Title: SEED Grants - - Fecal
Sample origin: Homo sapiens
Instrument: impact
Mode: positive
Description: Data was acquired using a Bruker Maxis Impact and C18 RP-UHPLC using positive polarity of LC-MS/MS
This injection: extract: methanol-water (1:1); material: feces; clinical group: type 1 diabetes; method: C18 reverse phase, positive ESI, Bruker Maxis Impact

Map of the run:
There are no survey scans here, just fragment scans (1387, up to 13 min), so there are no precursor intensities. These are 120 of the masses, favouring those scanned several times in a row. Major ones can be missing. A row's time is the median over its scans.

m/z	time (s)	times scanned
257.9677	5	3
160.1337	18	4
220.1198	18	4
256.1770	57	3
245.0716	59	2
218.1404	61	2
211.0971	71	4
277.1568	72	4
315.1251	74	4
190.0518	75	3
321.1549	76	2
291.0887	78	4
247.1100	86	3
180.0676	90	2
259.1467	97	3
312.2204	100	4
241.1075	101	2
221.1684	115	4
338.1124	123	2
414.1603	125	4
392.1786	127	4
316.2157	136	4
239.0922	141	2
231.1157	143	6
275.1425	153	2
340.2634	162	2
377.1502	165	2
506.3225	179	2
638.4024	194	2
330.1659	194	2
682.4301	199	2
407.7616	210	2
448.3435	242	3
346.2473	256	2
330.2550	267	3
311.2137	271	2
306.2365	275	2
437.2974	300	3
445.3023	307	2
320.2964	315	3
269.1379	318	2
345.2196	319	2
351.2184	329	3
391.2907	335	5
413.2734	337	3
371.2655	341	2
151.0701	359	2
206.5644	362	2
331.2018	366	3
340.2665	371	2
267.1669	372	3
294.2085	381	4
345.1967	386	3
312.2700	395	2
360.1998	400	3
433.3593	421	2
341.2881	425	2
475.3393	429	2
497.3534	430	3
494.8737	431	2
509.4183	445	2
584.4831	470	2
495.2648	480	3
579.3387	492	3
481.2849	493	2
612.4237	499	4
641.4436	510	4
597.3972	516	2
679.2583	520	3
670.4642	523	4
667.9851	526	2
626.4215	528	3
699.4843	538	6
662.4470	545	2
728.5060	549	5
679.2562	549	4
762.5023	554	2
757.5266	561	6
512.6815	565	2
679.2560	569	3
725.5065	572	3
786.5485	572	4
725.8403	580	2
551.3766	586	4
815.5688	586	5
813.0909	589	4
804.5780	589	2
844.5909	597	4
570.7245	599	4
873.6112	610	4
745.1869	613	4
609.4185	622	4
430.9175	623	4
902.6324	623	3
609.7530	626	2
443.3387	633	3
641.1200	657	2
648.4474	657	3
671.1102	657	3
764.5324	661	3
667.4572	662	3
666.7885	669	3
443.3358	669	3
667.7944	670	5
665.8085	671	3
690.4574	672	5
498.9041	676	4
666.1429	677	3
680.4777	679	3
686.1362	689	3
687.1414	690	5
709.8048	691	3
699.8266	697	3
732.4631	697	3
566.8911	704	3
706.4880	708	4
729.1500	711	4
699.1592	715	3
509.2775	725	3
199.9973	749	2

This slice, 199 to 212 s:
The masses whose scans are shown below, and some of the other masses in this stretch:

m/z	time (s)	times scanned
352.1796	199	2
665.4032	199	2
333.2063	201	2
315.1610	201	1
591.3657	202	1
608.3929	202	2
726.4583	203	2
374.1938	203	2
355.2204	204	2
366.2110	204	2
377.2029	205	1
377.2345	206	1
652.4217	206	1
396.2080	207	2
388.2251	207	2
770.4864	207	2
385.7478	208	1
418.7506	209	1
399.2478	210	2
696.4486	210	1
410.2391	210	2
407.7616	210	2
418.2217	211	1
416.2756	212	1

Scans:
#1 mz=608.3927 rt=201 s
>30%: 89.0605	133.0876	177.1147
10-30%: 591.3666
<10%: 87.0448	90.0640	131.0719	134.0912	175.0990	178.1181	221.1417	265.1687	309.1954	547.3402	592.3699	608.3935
[M+NH4]+ of C26H54O14, probably HO-PEG13-OH, OCCOCCOCCOCCOCCOCCOCCOCCOCCOCCOCCOCCOCCO. Class: Organooxygen compounds.
Assigned peaks: 87.0448 C4H7O2+ | 89.0605 C4H9O2+ | 131.0719 C6H11O3+ | 133.0876 C6H13O3+ | 175.0990 C8H15O4+ | 177.1147 C8H17O4+ | 221.1417 C10H21O5+ | 265.1687 C12H25O6+ | 591.3666 C26H55O14+ | 608.3935 C26H58NO14+ (precursor)
Ranked candidates for C26H54O14 [M+NH4]+: 0.86 HO-PEG13-OH, OCCOCCOCCOCCOCCOCCOCCOCCOCCOCCOCCOCCOCCO | 0.14 none of these

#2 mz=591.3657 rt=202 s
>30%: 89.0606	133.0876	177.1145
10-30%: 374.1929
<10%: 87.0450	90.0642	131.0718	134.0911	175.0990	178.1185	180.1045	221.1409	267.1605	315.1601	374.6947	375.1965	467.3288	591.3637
Comes out with scan 1, and together they fit one molecule, C26H54O14, as [M+NH4]+ there and [M+H]+ here. HO-PEG13-OH, OCCOCCOCCOCCOCCOCCOCCOCCOCCOCCOCCOCCOCCO; C26H54O14, [M+H]+. No standard was run. Class: Organooxygen compounds.
Assigned peaks: 87.0450 C4H7O2+ | 89.0606 C4H9O2+ | 131.0718 C6H11O3+ | 133.0876 C6H13O3+ | 177.1145 C8H17O4+ | 221.1409 C10H21O5+ | 467.3288 C23H47O9+ | 591.3637 C26H55O14+ (precursor)
Ranked candidates for C26H54O14 [M+H]+: 0.93 HO-PEG13-OH, OCCOCCOCCOCCOCCOCCOCCOCCOCCOCCOCCOCCOCCO | 0.07 none of these

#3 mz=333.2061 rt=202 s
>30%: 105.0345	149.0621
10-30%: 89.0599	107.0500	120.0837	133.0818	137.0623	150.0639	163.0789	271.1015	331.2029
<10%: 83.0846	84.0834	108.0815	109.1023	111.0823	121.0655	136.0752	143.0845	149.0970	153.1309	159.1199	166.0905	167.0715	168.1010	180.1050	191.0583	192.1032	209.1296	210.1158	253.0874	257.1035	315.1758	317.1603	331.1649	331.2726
Tentative composition C20H29O4+.
Assigned peaks: 83.0846 C6H11+ | 105.0345 C7H5O+ | 107.0500 C7H7O+ | 109.1023 C8H13+ | 111.0823 C7H11O+ | 121.0655 C8H9O+ | 137.0623 C8H9O2+ | 149.0621 C9H9O2+ | 149.0970 C10H13O+ | 159.1199 C12H15+ | 167.0715 C9H11O3+

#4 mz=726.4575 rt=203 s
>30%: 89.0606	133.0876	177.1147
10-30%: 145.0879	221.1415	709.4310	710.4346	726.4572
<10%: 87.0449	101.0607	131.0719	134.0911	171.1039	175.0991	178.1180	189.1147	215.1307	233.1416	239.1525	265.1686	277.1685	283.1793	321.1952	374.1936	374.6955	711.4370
Likely formula C31H64O17 ([M+NH4]+, ion C31H68NO17+). Class: Glycerolipids.
Assigned peaks: 87.0449 C4H7O2+ | 89.0606 C4H9O2+ | 101.0607 C5H9O2+ | 131.0719 C6H11O3+ | 133.0876 C6H13O3+ | 145.0879 C7H13O3+ | 175.0991 C8H15O4+ | 177.1147 C8H17O4+ | 189.1147 C9H17O4+ | 221.1415 C10H21O5+ | 233.1416 C11H21O5+ | 277.1685 C13H25O6+ | 709.4310 C31H65O17+ | 726.4572 C31H68NO17+ (precursor)
Ranked candidates for C31H64O17 [M+NH4]+: 0.07 OCCOCCOCCOCCOCCOCCOCCOCC(O)COCCOCCOCCOCCOCCOCCOCCO (in silico) | 0.03 OCCOCCOCCOCCOCCOCCOCCOCCOCC(O)COCCOCCOCCOCCOCCOCCO (in silico) | 0.90 none of these

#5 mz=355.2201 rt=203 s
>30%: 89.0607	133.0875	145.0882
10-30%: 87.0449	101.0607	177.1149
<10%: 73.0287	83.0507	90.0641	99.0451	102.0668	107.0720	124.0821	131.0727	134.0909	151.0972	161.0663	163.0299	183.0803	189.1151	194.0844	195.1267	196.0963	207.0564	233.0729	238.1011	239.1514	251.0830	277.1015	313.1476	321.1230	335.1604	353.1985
Low-mass fragments fit 89.0607 C4H9O2+, 87.0449 C4H7O2+, 73.0287 C3H5O2+. Commonly read as 89.0607 (polyethylene glycol unit), though other structures fit. Formula: undetermined. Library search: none.

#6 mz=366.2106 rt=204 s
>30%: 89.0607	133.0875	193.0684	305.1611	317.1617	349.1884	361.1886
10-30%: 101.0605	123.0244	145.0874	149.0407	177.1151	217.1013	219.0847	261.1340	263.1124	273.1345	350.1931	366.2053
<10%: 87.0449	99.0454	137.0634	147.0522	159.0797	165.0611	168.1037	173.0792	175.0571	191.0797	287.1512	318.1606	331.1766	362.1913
Losses from the precursor: NH3 to 349.1884. Low-mass fragments fit 89.0607 C4H9O2+, 87.0449 C4H7O2+. Commonly read as 89.0607 (polyethylene glycol unit), though other structures fit. Candidate ion formulas, none certain: C16H32NO8+, score 0.18. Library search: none.

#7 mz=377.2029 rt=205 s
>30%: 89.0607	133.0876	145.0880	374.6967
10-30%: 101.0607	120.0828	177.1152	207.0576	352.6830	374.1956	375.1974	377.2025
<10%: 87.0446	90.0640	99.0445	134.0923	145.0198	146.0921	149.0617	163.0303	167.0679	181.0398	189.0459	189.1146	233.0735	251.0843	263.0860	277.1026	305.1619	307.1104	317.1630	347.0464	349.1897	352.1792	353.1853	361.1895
Low-mass fragments fit 89.0607 C4H9O2+, 87.0446 C4H7O2+. Commonly read as 89.0607 (polyethylene glycol unit), though other structures fit. Formula: undetermined. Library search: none.

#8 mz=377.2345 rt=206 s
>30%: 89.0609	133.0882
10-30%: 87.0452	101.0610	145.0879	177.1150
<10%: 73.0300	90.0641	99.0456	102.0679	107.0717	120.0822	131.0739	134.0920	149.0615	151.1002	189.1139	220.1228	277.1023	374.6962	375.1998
Low-mass fragments fit 89.0609 C4H9O2+, 87.0452 C4H7O2+, 73.0300 C3H5O2+. Commonly read as 89.0609 (polyethylene glycol unit), though other structures fit. Formula: undetermined. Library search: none.

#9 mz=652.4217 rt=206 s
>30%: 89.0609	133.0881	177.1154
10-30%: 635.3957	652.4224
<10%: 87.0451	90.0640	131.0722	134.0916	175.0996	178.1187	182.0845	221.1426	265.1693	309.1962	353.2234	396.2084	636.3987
Tentative composition C32H62NO12+. The call may need more than this one scan.
Assigned peaks: 87.0451 C4H7O2+ | 89.0609 C4H9O2+ | 131.0722 C6H11O3+ | 133.0881 C6H13O3+ | 175.0996 C8H15O4+ | 177.1154 C8H17O4+
Ranked candidates for C32H58O12 [M+NH4]+: 0.10 CC(C)(C)c1ccc(OCCOCCOCCOCCOCCOCCOCCOCCOCCOCCOCCO)cc1 (in silico) | 0.90 none of these

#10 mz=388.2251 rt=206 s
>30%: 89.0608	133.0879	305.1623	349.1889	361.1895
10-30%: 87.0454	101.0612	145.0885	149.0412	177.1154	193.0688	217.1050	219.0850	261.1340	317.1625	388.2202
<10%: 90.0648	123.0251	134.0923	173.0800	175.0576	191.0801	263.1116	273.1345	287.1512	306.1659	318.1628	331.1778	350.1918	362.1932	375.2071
Low-mass fragments fit 89.0608 C4H9O2+, 87.0454 C4H7O2+. Commonly read as 89.0608 (polyethylene glycol unit), though other structures fit. Formula: undetermined. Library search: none.

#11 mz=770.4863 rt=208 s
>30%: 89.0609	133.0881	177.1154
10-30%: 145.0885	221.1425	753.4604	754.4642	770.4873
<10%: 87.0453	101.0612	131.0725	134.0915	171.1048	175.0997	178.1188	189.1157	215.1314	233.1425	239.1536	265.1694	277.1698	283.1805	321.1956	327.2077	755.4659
Tentative composition C33H72NO18+.
Assigned peaks: 87.0453 C4H7O2+ | 89.0609 C4H9O2+ | 101.0612 C5H9O2+ | 131.0725 C6H11O3+ | 133.0881 C6H13O3+ | 145.0885 C7H13O3+ | 175.0997 C8H15O4+ | 177.1154 C8H17O4+ | 753.4604 C33H69O18+ | 770.4873 C33H72NO18+ (precursor)

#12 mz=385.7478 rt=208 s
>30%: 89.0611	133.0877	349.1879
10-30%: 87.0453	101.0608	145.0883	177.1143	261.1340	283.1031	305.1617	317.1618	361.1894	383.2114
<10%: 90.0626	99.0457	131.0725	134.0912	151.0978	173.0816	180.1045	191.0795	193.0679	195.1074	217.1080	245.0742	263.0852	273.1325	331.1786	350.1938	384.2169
Low-mass fragments fit 89.0611 C4H9O2+, 87.0453 C4H7O2+. Commonly read as 89.0611 (polyethylene glycol unit), though other structures fit. Formula: undetermined. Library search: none.

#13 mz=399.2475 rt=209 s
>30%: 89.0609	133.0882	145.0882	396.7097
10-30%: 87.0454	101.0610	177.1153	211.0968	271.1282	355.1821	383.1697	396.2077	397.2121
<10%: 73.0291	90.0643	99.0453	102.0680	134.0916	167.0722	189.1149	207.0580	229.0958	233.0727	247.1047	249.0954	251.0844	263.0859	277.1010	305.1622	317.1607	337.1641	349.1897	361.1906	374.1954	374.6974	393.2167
Low-mass fragments fit 89.0609 C4H9O2+, 87.0454 C4H7O2+. Commonly read as 89.0609 (polyethylene glycol unit), though other structures fit. Formula: undetermined. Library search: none.

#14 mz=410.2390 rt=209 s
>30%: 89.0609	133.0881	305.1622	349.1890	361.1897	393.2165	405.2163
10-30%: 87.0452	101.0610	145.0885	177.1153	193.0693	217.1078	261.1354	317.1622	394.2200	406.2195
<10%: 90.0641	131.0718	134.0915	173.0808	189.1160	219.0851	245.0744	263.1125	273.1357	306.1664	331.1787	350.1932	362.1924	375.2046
Losses from the precursor: NH3 to 393.2165. Candidate ion formulas, none certain: C18H36NO9+, score 0.70. Top candidate: [M+NH4]+ of C18H32O9. Assuming C18H36NO9+: peaks explained: 393.2165 C18H33O9+, 375.2046 C18H31O8+, 361.1897 C17H29O8+, 349.1890 C16H29O8+, 331.1787 C16H27O7+, 317.1622 C15H25O7+, 305.1622 C14H25O7+, 263.1125 C11H19O7+, 261.1354 C12H21O6+, 217.1078 C10H17O5+, 177.1153 C8H17O4+, 173.0808 C8H13O4+, 145.0885 C7H13O3+, 133.0881 C6H13O3+, 131.0718 C6H11O3+, 101.0610 C5H9O2+, 89.0609 C4H9O2+, 87.0452 C4H7O2+. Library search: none.

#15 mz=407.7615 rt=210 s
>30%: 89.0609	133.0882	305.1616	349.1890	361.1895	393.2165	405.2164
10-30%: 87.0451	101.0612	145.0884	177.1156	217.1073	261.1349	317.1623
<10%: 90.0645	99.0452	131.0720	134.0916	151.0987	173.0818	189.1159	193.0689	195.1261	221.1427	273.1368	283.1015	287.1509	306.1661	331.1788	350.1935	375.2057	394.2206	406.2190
Low-mass fragments fit 89.0609 C4H9O2+, 87.0451 C4H7O2+. Commonly read as 89.0609 (polyethylene glycol unit), though other structures fit. Formula: undetermined. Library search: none.

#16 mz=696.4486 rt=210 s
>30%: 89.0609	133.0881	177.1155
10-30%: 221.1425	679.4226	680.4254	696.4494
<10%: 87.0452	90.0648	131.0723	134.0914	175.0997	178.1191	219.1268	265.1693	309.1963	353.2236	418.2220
Losses from the precursor: NH3 to 679.4226. Low-mass fragments fit 89.0609 C4H9O2+, 87.0452 C4H7O2+. Commonly read as 89.0609 (polyethylene glycol unit), though other structures fit. Candidate ion formulas, none certain: C36H62N3O10+, score 0.08. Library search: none.

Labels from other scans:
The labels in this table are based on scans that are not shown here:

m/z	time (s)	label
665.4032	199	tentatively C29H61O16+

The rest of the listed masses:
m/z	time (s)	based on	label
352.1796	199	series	likely a PEG-type polymer or detergent, in a series with steps of C2H4O
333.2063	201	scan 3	tentatively C20H29O4+, in a PEG-type series, so probably a contaminant
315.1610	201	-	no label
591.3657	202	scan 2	HO-PEG13-OH, C26H54O14 [M+H]+, usually a lab contaminant
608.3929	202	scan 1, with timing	probably [M+NH4]+ of the molecule that gives 591.3657 (HO-PEG13-OH), usually a lab contaminant
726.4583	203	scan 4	probably C31H64O17 [M+NH4]+, in a PEG-type series, so probably a contaminant
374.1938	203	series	likely a PEG-type polymer or detergent, in a series with steps of C2H4O
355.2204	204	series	likely a PEG-type polymer or detergent, in a series with steps of C2H4O
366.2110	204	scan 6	no label
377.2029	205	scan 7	no label
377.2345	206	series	likely a PEG-type polymer or detergent, in a series with steps of C2H4O
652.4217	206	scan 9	tentatively C32H62NO12+, in a PEG-type series, so probably a contaminant
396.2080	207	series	likely a PEG-type polymer or detergent, in a series with steps of C2H4O
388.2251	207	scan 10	no label
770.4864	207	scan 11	tentatively C33H72NO18+, in a PEG-type series, so probably a contaminant
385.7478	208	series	likely a PEG-type polymer or detergent, in a series with steps of C2H4O
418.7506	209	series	likely a PEG-type polymer or detergent, in a series with steps of C2H4O
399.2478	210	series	likely a PEG-type polymer or detergent, in a series with steps of C2H4O
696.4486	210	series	likely a PEG-type polymer or detergent, in a series with steps of C2H4O
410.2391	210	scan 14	no label
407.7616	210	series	likely a PEG-type polymer or detergent, in a series with steps of C2H4O
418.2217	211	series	likely a PEG-type polymer or detergent, in a series with steps of C2H4O
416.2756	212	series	likely a PEG-type polymer or detergent, in a series with steps of C2H4O

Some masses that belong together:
- At 202 s, 2 masses probably come from one molecule, HO-PEG13-OH (C26H54O14), usually a lab contaminant: 591.3657 [M+H]+ and 608.3929 [M+NH4]+.